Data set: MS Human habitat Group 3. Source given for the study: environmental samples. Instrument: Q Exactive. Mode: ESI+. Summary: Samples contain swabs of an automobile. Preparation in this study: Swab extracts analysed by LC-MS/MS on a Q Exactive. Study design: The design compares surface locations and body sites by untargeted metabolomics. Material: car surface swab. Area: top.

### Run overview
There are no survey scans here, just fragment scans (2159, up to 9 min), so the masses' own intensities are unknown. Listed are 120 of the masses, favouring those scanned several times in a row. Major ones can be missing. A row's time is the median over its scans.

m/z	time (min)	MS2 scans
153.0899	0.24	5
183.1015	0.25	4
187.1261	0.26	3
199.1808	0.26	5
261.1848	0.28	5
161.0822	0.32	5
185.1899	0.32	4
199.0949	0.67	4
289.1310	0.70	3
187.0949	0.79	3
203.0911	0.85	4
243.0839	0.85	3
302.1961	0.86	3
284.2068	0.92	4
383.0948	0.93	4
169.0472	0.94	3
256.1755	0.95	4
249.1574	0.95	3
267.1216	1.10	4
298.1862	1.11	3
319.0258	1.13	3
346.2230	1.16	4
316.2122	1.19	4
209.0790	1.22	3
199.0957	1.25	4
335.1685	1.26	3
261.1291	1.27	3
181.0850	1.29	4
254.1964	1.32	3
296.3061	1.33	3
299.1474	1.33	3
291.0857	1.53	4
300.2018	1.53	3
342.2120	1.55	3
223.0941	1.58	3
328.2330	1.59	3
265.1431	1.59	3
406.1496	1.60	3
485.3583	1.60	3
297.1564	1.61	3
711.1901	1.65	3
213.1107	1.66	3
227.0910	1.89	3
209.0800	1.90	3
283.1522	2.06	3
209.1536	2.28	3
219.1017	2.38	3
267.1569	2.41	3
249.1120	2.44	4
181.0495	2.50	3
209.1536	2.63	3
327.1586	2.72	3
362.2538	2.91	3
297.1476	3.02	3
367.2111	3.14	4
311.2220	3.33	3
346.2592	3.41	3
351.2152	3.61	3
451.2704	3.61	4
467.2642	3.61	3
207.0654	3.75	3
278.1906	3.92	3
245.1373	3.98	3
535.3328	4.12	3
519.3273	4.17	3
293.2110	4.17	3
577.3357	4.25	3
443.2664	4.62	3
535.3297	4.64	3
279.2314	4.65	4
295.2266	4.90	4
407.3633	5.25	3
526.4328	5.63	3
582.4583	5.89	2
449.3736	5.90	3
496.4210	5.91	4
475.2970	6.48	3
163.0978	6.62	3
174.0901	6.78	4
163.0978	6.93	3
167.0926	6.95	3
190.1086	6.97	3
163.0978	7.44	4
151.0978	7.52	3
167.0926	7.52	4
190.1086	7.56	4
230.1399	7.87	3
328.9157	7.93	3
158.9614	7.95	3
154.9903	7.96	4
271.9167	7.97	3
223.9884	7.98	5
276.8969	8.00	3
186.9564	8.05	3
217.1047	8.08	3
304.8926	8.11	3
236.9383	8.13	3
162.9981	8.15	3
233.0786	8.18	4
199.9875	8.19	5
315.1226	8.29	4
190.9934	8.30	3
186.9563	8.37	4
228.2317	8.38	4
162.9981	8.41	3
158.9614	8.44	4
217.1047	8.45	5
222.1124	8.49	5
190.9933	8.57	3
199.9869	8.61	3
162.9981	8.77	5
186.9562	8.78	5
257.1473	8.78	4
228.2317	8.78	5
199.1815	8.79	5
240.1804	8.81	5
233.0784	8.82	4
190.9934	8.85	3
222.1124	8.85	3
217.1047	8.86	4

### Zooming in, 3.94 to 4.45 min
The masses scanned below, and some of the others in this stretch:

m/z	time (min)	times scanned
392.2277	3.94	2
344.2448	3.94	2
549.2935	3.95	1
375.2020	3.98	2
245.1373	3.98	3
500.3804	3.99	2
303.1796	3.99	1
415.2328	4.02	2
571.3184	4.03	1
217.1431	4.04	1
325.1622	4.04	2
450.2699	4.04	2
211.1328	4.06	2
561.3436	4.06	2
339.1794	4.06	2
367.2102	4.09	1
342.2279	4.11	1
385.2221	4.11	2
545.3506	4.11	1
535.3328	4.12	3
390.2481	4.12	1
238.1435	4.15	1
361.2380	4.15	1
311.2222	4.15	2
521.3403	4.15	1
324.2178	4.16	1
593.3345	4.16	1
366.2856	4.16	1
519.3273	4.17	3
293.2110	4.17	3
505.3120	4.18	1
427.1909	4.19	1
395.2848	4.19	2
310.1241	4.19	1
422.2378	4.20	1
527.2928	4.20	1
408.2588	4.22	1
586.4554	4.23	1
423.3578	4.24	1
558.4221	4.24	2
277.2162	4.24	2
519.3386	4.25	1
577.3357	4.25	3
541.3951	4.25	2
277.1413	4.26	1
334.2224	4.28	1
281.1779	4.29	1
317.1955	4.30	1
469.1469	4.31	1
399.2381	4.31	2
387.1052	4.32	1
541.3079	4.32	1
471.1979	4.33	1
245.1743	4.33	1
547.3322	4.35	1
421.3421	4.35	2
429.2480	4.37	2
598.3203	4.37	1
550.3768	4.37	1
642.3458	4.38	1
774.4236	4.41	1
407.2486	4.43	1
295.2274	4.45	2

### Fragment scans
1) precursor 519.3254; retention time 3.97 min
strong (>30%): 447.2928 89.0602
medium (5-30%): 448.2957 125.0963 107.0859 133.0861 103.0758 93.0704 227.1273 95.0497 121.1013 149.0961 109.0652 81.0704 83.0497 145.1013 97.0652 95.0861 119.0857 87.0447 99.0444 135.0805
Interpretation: Small ions: 149.0961 C10H13O+, 145.1013 C11H13+, 125.0963 C8H13O+, 121.1013 C9H13+, 119.0857 C9H11+, 109.0652 C7H9O+, 107.0859 C8H11+, 103.0758 C5H11O2+, 99.0444 C5H7O2+, 97.0652 C6H9O+, 95.0861 C7H11+, 95.0497 C6H7O+, 93.0704 C7H9+, 89.0602 C4H9O2+, 87.0447 C4H7O2+, 83.0497 C5H7O+, 81.0704 C6H9+. Formula: undetermined. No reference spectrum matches.

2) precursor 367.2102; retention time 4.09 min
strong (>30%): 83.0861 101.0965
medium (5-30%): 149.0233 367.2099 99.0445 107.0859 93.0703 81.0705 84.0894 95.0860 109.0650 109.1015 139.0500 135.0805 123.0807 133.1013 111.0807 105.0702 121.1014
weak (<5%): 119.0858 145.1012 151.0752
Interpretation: Likely formula C20H30O6 ([M+H]+, ion C20H31O6+).
Candidates for C20H30O6 [M+H]+, with the chance of each:
- 0.13 bis(6-hydroxyhexyl) benzene-1,3-dicarboxylate, O=C(OCCCCCCO)c1cccc(C(=O)OCCCCCCO)c1
- 0.07 bis(6-hydroxyhexyl) benzene-1,4-dicarboxylate, O=C(OCCCCCCO)c1ccc(C(=O)OCCCCCCO)cc1
- 0.80 not listed
Fragment ions:
- m/z 81.0705 C6H9+
- m/z 83.0861 C6H11+
- m/z 93.0703 C7H9+
- m/z 95.0860 C7H11+
- m/z 99.0445 C5H7O2+
- m/z 101.0965 C6H13O+
- m/z 105.0702 C8H9+
- m/z 107.0859 C8H11+
- m/z 109.0650 C7H9O+
- m/z 109.1015 C8H13+
- m/z 111.0807 C7H11O+
- m/z 119.0858 C9H11+
- m/z 121.1014 C9H13+
- m/z 145.1012 C11H13+
- m/z 149.0233 C8H5O3+
- m/z 151.0752 C9H11O2+
- m/z 367.2099 C20H31O6+ (precursor)

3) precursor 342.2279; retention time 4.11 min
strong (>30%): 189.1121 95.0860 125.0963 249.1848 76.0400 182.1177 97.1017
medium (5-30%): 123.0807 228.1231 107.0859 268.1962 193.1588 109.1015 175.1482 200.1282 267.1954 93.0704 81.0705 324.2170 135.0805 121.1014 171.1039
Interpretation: Tentatively the lipid FA 16:2;O2 amide of glycine (C18H31NO5, [M+H]+).
Fragment ions:
- m/z 76.0400 C2H6NO2+
- m/z 81.0705 C6H9+
- m/z 93.0704 C7H9+
- m/z 95.0860 C7H11+
- m/z 97.1017 C7H13+
- m/z 107.0859 C8H11+
- m/z 109.1015 C8H13+
- m/z 121.1014 C9H13+
- m/z 125.0963 C8H13O+
- m/z 171.1039 C12H13N+•
- m/z 175.1482 C13H19+
- m/z 182.1177 C10H16NO2+
- m/z 189.1121 C9H17O4+
- m/z 193.1588 C13H21O+
- m/z 200.1282 C10H18NO3+
- m/z 228.1231 C11H18NO4+
- m/z 249.1848 C16H25O2+ (loss of C2H7NO3)
- m/z 267.1954 C16H27O3+ (loss of C2H5NO2)
- m/z 324.2170 C18H30NO4+ (loss of H2O)

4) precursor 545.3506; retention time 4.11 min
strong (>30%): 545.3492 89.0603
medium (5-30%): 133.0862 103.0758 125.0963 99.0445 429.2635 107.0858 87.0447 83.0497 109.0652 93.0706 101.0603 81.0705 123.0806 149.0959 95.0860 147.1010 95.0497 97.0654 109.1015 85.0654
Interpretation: Small ions: 125.0963 C8H13O+, 109.1015 C8H13+, 109.0652 C7H9O+, 107.0858 C8H11+, 103.0758 C5H11O2+, 101.0603 C5H9O2+, 99.0445 C5H7O2+, 97.0654 C6H9O+, 95.0860 C7H11+, 95.0497 C6H7O+, 93.0706 C7H9+, 89.0603 C4H9O2+, 87.0447 C4H7O2+, 85.0654 C5H9O+, 83.0497 C5H7O+, 81.0705 C6H9+. Formula: undetermined. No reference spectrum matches.

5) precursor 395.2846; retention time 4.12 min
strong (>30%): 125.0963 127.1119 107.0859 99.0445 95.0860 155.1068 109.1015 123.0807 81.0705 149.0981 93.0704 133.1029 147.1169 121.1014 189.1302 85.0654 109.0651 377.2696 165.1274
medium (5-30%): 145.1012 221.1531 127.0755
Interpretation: Small ions: 165.1274 C11H17O+, 155.1068 C9H15O2+, 147.1169 C11H15+, 145.1012 C11H13+, 127.1119 C8H15O+, 127.0755 C7H11O2+, 125.0963 C8H13O+, 121.1014 C9H13+, 109.1015 C8H13+, 109.0651 C7H9O+, 107.0859 C8H11+, 99.0445 C5H7O2+, 95.0860 C7H11+, 93.0704 C7H9+, 85.0654 C5H9O+, 81.0705 C6H9+. Formula: undetermined. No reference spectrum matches.

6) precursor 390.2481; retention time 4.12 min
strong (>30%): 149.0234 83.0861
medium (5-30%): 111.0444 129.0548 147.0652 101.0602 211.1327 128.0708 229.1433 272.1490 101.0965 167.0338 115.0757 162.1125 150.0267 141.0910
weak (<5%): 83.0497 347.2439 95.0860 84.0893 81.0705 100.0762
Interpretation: Small ions: 162.1125 C7H16NO3+, 141.0910 C8H13O2+, 129.0548 C6H9O3+, 128.0708 C6H10NO2+, 115.0757 C6H11O2+, 111.0444 C6H7O2+, 101.0965 C6H13O+, 101.0602 C5H9O2+, 83.0861 C6H11+. Formula: undetermined. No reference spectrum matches.

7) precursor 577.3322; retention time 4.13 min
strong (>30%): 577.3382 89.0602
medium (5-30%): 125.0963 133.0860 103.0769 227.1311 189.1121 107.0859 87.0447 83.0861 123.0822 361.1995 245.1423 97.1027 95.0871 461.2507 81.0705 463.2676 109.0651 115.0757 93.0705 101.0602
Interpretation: Small ions: 125.0963 C8H13O+, 115.0757 C6H11O2+, 109.0651 C7H9O+, 107.0859 C8H11+, 101.0602 C5H9O2+, 93.0705 C7H9+, 89.0602 C4H9O2+, 87.0447 C4H7O2+, 83.0861 C6H11+, 81.0705 C6H9+. Formula: undetermined. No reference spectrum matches.

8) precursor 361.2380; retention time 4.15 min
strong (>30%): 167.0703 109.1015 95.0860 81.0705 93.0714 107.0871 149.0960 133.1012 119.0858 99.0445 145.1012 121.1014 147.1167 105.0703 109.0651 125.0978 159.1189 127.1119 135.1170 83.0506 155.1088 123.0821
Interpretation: Likely formula C22H32O4 ([M+H]+, ion C22H33O4+). This scan alone may not settle the call.
Fragment ions:
- m/z 81.0705 C6H9+
- m/z 95.0860 C7H11+
- m/z 99.0445 C5H7O2+
- m/z 105.0703 C8H9+
- m/z 109.0651 C7H9O+
- m/z 109.1015 C8H13+
- m/z 119.0858 C9H11+
- m/z 121.1014 C9H13+
- m/z 127.1119 C8H15O+
- m/z 135.1170 C10H15+
- m/z 145.1012 C11H13+
- m/z 147.1167 C11H15+
- m/z 149.0960 C10H13O+
- m/z 167.0703 C9H11O3+

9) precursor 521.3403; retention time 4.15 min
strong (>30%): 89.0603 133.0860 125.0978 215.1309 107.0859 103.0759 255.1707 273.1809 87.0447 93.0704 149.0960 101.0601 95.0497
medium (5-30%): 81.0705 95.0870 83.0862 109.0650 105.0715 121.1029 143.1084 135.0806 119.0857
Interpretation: Small ions: 149.0960 C10H13O+, 119.0857 C9H11+, 109.0650 C7H9O+, 107.0859 C8H11+, 103.0759 C5H11O2+, 101.0601 C5H9O2+, 95.0497 C6H7O+, 93.0704 C7H9+, 89.0603 C4H9O2+, 87.0447 C4H7O2+, 83.0862 C6H11+, 81.0705 C6H9+. Formula: undetermined. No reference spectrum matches.

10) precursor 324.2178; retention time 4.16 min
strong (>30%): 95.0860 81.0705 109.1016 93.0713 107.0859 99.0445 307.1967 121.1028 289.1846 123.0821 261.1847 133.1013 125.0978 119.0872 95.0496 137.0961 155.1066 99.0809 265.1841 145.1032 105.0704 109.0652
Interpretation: Comes out with scan 3, and together they fit one molecule, C18H31NO5, as [M+H]+ there and [M+H-H2O]+ here. That would make the ion C18H30NO4+.
Fragment ions:
- m/z 81.0705 C6H9+
- m/z 95.0496 C6H7O+
- m/z 95.0860 C7H11+
- m/z 99.0445 C5H7O2+
- m/z 99.0809 C6H11O+
- m/z 105.0704 C8H9+
- m/z 107.0859 C8H11+
- m/z 109.0652 C7H9O+
- m/z 109.1016 C8H13+
- m/z 137.0961 C9H13O+
- m/z 155.1066 C9H15O2+
- m/z 261.1847 C17H25O2+ (loss of CH5NO2)

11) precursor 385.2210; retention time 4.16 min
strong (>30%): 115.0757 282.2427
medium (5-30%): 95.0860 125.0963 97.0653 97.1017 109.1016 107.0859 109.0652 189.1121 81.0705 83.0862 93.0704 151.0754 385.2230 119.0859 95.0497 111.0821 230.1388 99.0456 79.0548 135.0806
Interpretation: Best ion formula, uncertain: C20H33O7+. This ion alone may not settle the call.
Fragment ions:
- m/z 79.0548 C6H7+
- m/z 81.0705 C6H9+
- m/z 83.0862 C6H11+
- m/z 93.0704 C7H9+
- m/z 95.0497 C6H7O+
- m/z 95.0860 C7H11+
- m/z 97.0653 C6H9O+
- m/z 97.1017 C7H13+
- m/z 107.0859 C8H11+
- m/z 109.0652 C7H9O+
- m/z 109.1016 C8H13+
- m/z 115.0757 C6H11O2+
- m/z 119.0859 C9H11+
- m/z 125.0963 C8H13O+
- m/z 151.0754 C9H11O2+
- m/z 189.1121 C9H17O4+
- m/z 385.2230 C20H33O7+ (precursor)

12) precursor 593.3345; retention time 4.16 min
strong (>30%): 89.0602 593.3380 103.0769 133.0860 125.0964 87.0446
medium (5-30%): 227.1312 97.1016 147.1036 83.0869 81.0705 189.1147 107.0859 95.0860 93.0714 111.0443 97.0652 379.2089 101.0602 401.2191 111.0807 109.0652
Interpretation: Small ions: 125.0964 C8H13O+, 111.0807 C7H11O+, 111.0443 C6H7O2+, 109.0652 C7H9O+, 107.0859 C8H11+, 101.0602 C5H9O2+, 97.1016 C7H13+, 97.0652 C6H9O+, 95.0860 C7H11+, 89.0602 C4H9O2+, 87.0446 C4H7O2+, 81.0705 C6H9+. Formula: undetermined. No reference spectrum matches.

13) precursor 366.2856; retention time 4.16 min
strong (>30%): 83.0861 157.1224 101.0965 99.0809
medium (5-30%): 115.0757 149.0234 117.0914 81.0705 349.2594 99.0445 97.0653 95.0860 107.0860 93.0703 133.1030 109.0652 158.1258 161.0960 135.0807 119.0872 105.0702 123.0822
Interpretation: Likely formula C18H36O6 ([M+NH4]+, ion C18H40NO6+).
Candidates for C18H36O6 [M+NH4]+, with the chance of each:
- 0.07 CC1COC(C)COC(C)COC(C)COC(C)COC(C)CO1
- 0.04 1,5,9,13,17,21-hexaoxacyclotetracosane, C1COCCCOCCCOCCCOCCCOCCCOC1
- 0.04 C=CCOCC(C)OCC(C)OCC(C)OCC(C)OCC(C)O
- 0.85 not listed
Fragment ions:
- m/z 81.0705 C6H9+
- m/z 83.0861 C6H11+
- m/z 93.0703 C7H9+
- m/z 95.0860 C7H11+
- m/z 97.0653 C6H9O+
- m/z 99.0445 C5H7O2+
- m/z 99.0809 C6H11O+
- m/z 101.0965 C6H13O+
- m/z 105.0702 C8H9+
- m/z 107.0860 C8H11+
- m/z 109.0652 C7H9O+
- m/z 115.0757 C6H11O2+
- m/z 117.0914 C6H13O2+
- m/z 157.1224 C9H17O2+
- m/z 161.0960 C11H13O+
- m/z 349.2594 C18H37O6+ (loss of NH3)

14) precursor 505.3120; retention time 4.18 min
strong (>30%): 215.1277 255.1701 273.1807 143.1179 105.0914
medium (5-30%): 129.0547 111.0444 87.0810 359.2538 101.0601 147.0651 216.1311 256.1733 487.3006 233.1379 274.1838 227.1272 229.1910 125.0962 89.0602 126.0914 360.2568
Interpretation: Likely formula C24H44N2O9 ([M+H]+, ion C24H45N2O9+).
Fragment ions:
- m/z 87.0810 C5H11O+
- m/z 89.0602 C4H9O2+
- m/z 101.0601 C5H9O2+
- m/z 105.0914 C5H13O2+
- m/z 111.0444 C6H7O2+
- m/z 125.0962 C8H13O+
- m/z 126.0914 C7H12NO+
- m/z 129.0547 C6H9O3+
- m/z 143.1179 C7H15N2O+
- m/z 147.0651 C6H11O4+
- m/z 215.1277 C11H19O4+
- m/z 227.1272 C12H19O4+
- m/z 229.1910 C12H25N2O2+
- m/z 233.1379 C11H21O5+
- m/z 255.1701 C13H23N2O3+
- m/z 273.1807 C13H25N2O4+
- m/z 359.2538 C18H35N2O5+
- m/z 487.3006 C24H43N2O8+ (loss of H2O)

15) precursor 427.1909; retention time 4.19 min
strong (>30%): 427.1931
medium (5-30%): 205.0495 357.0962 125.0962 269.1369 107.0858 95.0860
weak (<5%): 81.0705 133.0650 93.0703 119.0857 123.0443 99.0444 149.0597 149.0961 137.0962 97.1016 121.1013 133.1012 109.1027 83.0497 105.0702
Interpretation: Small ions: 149.0961 C10H13O+, 137.0962 C9H13O+, 125.0962 C8H13O+, 123.0443 C7H7O2+, 121.1013 C9H13+, 119.0857 C9H11+, 107.0858 C8H11+, 105.0702 C8H9+, 99.0444 C5H7O2+, 97.1016 C7H13+, 95.0860 C7H11+, 93.0703 C7H9+, 83.0497 C5H7O+, 81.0705 C6H9+. Formula: undetermined. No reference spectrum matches.

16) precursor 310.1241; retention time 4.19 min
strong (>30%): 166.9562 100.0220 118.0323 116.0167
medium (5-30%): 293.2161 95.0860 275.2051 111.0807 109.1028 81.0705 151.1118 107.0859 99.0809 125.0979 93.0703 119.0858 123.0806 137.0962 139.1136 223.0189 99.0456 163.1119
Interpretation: Small ions: 163.1119 C11H15O+, 137.0962 C9H13O+, 119.0858 C9H11+, 111.0807 C7H11O+, 107.0859 C8H11+, 99.0809 C6H11O+, 95.0860 C7H11+, 93.0703 C7H9+, 81.0705 C6H9+. Formula: undetermined. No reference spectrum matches.

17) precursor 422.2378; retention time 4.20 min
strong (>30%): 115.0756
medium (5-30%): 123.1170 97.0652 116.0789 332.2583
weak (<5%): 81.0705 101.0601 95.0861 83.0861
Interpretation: Best ion formula, uncertain: C19H36NO9+.
Fragment ions:
- m/z 81.0705 C6H9+
- m/z 97.0652 C6H9O+
- m/z 115.0756 C6H11O2+
- m/z 123.1170 C9H15+

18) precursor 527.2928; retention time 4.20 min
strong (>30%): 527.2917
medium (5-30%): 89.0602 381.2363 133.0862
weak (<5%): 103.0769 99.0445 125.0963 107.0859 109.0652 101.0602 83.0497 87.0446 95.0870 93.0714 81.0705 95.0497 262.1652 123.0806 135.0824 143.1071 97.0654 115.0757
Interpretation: Appears at about the same time as scan 14, and together they fit one molecule, C24H44N2O9, as [M+H]+ there and [M+Na]+ here. From this scan alone: Neutral losses: C6H10O4 to 381.2363. Small ions: 143.1071 C8H15O2+, 125.0963 C8H13O+, 115.0757 C6H11O2+, 109.0652 C7H9O+, 107.0859 C8H11+, 101.0602 C5H9O2+, 99.0445 C5H7O2+, 97.0654 C6H9O+, 95.0497 C6H7O+, 89.0602 C4H9O2+, 87.0446 C4H7O2+, 83.0497 C5H7O+, 81.0705 C6H9+. Formula: undetermined. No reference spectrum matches.

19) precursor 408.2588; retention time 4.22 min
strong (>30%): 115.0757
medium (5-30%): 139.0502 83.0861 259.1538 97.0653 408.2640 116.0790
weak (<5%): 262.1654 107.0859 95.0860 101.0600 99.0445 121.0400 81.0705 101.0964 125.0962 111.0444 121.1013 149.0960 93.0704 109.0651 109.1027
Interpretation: Precursor ion composition C19H38NO8+; no structure assigned.
Fragment ions:
- m/z 83.0861 C6H11+
- m/z 97.0653 C6H9O+
- m/z 115.0757 C6H11O2+
- m/z 259.1538 C13H23O5+
- m/z 262.1654 C12H24NO5+
- m/z 408.2640 C19H38NO8+ (precursor)

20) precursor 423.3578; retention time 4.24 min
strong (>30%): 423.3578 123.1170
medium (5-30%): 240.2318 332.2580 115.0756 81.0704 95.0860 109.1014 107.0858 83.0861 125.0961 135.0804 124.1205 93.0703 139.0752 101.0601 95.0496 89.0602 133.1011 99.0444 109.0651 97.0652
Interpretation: Best ion formula, uncertain: C25H47N2O3+.
Fragment ions:
- m/z 81.0704 C6H9+
- m/z 83.0861 C6H11+
- m/z 93.0703 C7H9+
- m/z 95.0496 C6H7O+
- m/z 95.0860 C7H11+
- m/z 97.0652 C6H9O+
- m/z 99.0444 C5H7O2+
- m/z 101.0601 C5H9O2+
- m/z 107.0858 C8H11+
- m/z 109.0651 C7H9O+
- m/z 109.1014 C8H13+
- m/z 115.0756 C6H11O2+
- m/z 123.1170 C9H15+
- m/z 125.0961 C8H13O+
- m/z 139.0752 C8H11O2+
- m/z 240.2318 C15H30NO+
- m/z 423.3578 C25H47N2O3+ (precursor)

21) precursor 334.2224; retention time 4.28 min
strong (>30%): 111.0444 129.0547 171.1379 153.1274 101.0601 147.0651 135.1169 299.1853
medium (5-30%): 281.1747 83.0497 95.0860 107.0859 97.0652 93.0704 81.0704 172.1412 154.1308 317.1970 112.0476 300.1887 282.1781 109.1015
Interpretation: Likely formula C16H28O6 ([M+NH4]+, ion C16H32NO6+).
Candidates for C16H28O6 [M+NH4]+, with the chance of each:
- 0.17 O=C(O)CCCCCCCCCOC(=O)CCCCC(=O)O (in silico)
- 0.83 not listed
Fragment ions:
- m/z 81.0704 C6H9+
- m/z 83.0497 C5H7O+
- m/z 93.0704 C7H9+
- m/z 95.0860 C7H11+
- m/z 97.0652 C6H9O+
- m/z 101.0601 C5H9O2+
- m/z 107.0859 C8H11+
- m/z 109.1015 C8H13+
- m/z 111.0444 C6H7O2+
- m/z 129.0547 C6H9O3+
- m/z 135.1169 C10H15+
- m/z 147.0651 C6H11O4+
- m/z 153.1274 C10H17O+
- m/z 171.1379 C10H19O2+
- m/z 281.1747 C16H25O4+ (loss of 2 H2O + NH3)
- m/z 299.1853 C16H27O5+ (loss of H2O + NH3)
- m/z 317.1970 C16H29O6+ (loss of NH3)

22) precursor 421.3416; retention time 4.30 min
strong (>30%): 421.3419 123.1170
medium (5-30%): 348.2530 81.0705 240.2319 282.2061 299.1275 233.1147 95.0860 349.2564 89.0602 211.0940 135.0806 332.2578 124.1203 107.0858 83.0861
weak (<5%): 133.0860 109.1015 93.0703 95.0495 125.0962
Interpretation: Small ions: 123.1170 C9H15+, 109.1015 C8H13+, 107.0858 C8H11+, 95.0860 C7H11+, 95.0495 C6H7O+, 93.0703 C7H9+, 89.0602 C4H9O2+, 83.0861 C6H11+, 81.0705 C6H9+. Tentative formulas, best first: C25H45N2O3+ 0.47. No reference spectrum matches.

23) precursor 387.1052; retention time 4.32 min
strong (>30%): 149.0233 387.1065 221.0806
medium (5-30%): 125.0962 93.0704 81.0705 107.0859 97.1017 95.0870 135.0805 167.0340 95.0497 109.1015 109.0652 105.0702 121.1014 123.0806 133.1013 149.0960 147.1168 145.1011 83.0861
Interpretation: Tentative formulas, best first: C13H24O11P+ 0.70. Top candidate: [M+H]+ of C13H23O11P. If C13H24O11P+: fragments: 221.0806 C12H13O4+, 167.0340 C8H7O4+, 149.0960 C10H13O+, 149.0233 C8H5O3+, 147.1168 C11H15+, 145.1011 C11H13+, 125.0962 C8H13O+, 121.1014 C9H13+, 109.1015 C8H13+, 109.0652 C7H9O+, 107.0859 C8H11+, 105.0702 C8H9+, 97.1017 C7H13+, 95.0497 C6H7O+, 93.0704 C7H9+, 83.0861 C6H11+, 81.0705 C6H9+. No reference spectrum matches.

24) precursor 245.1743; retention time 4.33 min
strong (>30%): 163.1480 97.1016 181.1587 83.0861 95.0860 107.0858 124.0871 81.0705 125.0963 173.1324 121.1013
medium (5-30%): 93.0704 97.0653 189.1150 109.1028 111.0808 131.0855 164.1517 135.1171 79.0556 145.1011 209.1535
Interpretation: Formula C13H24O4, ion [M+H]+. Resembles Brassylic acid (O=C(O)CCCCCCCCCCCC(=O)O) but not peak for peak; possibly an isomer. Branching and double-bond position are not determined by this spectrum.
Fragment ions:
- m/z 81.0705 C6H9+
- m/z 83.0861 C6H11+
- m/z 93.0704 C7H9+
- m/z 95.0860 C7H11+
- m/z 97.0653 C6H9O+
- m/z 97.1016 C7H13+
- m/z 107.0858 C8H11+
- m/z 111.0808 C7H11O+
- m/z 121.1013 C9H13+
- m/z 125.0963 C8H13O+
- m/z 131.0855 C10H11+
- m/z 135.1171 C10H15+
- m/z 163.1480 C12H19+
- m/z 173.1324 C13H17+
- m/z 181.1587 C12H21O+ (loss of CH2O2 + H2O)
- m/z 209.1535 C13H21O2+ (loss of 2 H2O)

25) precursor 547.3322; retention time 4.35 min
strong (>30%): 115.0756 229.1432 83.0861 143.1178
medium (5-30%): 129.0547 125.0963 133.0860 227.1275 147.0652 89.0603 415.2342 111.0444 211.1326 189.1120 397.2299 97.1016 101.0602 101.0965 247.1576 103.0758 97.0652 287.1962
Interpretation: Likely dodecaethylene glycol, OCCOCCOCCOCCOCCOCCOCCOCCOCCOCCOCCOCCO (C24H50O13, [M+H]+).
Candidates for C24H50O13 [M+H]+, with the chance of each:
- 0.83 dodecaethylene glycol, OCCOCCOCCOCCOCCOCCOCCOCCOCCOCCOCCOCCO
- 0.17 not listed
Fragment ions:
- m/z 83.0861 C6H11+
- m/z 89.0603 C4H9O2+
- m/z 97.0652 C6H9O+
- m/z 97.1016 C7H13+
- m/z 101.0602 C5H9O2+
- m/z 101.0965 C6H13O+
- m/z 103.0758 C5H11O2+
- m/z 111.0444 C6H7O2+
- m/z 115.0756 C6H11O2+
- m/z 125.0963 C8H13O+
- m/z 129.0547 C6H9O3+
- m/z 147.0652 C6H11O4+
- m/z 189.1120 C9H17O4+
- m/z 211.1326 C12H19O3+
- m/z 227.1275 C12H19O4+
- m/z 229.1432 C12H21O4+
- m/z 415.2342 C21H35O8+

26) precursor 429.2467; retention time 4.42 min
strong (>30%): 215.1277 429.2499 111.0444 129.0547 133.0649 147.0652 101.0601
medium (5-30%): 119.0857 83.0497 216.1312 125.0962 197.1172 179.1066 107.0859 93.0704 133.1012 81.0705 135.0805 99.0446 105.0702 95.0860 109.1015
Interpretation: The ion is C22H37O8+.
Fragment ions:
- m/z 81.0705 C6H9+
- m/z 83.0497 C5H7O+
- m/z 93.0704 C7H9+
- m/z 95.0860 C7H11+
- m/z 99.0446 C5H7O2+
- m/z 101.0601 C5H9O2+
- m/z 105.0702 C8H9+
- m/z 107.0859 C8H11+
- m/z 109.1015 C8H13+
- m/z 111.0444 C6H7O2+
- m/z 119.0857 C9H11+
- m/z 125.0962 C8H13O+
- m/z 129.0547 C6H9O3+
- m/z 133.0649 C9H9O+
- m/z 147.0652 C6H11O4+
- m/z 179.1066 C11H15O2+
- m/z 197.1172 C11H17O3+
- m/z 215.1277 C11H19O4+
- m/z 429.2499 C22H37O8+ (precursor)

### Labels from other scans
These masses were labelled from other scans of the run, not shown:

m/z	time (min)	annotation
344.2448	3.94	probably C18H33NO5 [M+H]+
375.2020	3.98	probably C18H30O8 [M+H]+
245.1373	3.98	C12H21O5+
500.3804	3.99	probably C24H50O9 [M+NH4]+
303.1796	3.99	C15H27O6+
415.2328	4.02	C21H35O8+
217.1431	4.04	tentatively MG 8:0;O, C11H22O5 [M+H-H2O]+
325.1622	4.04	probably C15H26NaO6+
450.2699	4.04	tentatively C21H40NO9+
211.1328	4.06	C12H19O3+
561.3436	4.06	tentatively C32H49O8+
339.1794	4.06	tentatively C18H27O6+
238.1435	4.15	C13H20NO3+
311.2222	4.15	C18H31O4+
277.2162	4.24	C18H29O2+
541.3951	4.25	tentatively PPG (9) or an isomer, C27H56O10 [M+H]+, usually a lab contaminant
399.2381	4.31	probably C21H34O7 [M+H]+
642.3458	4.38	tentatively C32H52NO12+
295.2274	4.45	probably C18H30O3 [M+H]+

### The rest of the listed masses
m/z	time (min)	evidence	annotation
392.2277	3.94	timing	probably [M+NH4]+ of the molecule that gives 375.2020 (C18H30O8)
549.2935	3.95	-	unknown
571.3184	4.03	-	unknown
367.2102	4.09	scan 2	probably C20H30O6 [M+H]+
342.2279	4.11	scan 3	tentatively FA 16:2;O2 amide of glycine, C18H31NO5 [M+H]+
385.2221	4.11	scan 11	tentatively C20H33O7+
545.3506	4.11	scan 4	unknown
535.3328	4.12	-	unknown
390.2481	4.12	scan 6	unknown
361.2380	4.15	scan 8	probably C22H32O4 [M+H]+
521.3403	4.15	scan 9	unknown
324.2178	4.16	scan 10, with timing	probably [M+H-H2O]+ of the molecule that gives 342.2279 (tentatively FA 16:2;O2 amide of glycine)
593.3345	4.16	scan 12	unknown
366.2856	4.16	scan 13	probably C18H36O6 [M+NH4]+
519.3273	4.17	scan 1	unknown
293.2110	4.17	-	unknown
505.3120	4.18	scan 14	probably C24H44N2O9 [M+H]+
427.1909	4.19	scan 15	unknown
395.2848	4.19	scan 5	unknown
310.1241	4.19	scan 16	unknown
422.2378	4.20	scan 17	tentatively C19H36NO9+
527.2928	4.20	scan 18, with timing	probably [M+Na]+ of the molecule that gives 505.3120 (C24H44N2O9)
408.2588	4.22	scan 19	C19H38NO8+
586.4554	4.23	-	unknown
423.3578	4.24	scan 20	tentatively C25H47N2O3+
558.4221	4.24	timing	probably [M+NH4]+ of the molecule that gives 541.3951 (tentatively PPG (9) or an isomer), usually a lab contaminant
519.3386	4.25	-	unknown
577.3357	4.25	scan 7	unknown
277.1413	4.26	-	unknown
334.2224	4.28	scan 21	probably C16H28O6 [M+NH4]+
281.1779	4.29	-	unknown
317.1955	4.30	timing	probably [M+H]+ of the molecule that gives 334.2224 (C16H28O6)
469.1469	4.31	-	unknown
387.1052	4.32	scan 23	unknown
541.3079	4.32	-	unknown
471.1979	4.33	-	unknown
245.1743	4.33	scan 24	tentatively Brassylic acid or an isomer, C13H24O4 [M+H]+, usually a lab contaminant
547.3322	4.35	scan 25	likely dodecaethylene glycol, C24H50O13 [M+H]+, usually a lab contaminant
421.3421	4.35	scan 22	unknown
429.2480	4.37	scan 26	C22H37O8+
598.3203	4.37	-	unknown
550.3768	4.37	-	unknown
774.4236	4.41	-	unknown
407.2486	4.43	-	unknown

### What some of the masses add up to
- At 3.98 min, 2 masses probably come from one molecule, C18H30O8: 375.2020 [M+H]+ and 392.2277 [M+NH4]+.
- At 4.11 min, 2 masses probably come from one molecule, tentatively FA 16:2;O2 amide of glycine (C18H31NO5): 342.2279 [M+H]+ and 324.2178 [M+H-H2O]+.
- At 4.18 min, 2 masses probably come from one molecule, C24H44N2O9: 505.3120 [M+H]+ and 527.2928 [M+Na]+.
- At 4.25 min, 2 masses probably come from one molecule, tentatively PPG (9) or an isomer (C27H56O10), usually a lab contaminant: 541.3951 [M+H]+ and 558.4221 [M+NH4]+.
- At 4.28 min, 2 masses probably come from one molecule, C16H28O6: 334.2224 [M+NH4]+ and 317.1955 [M+H]+.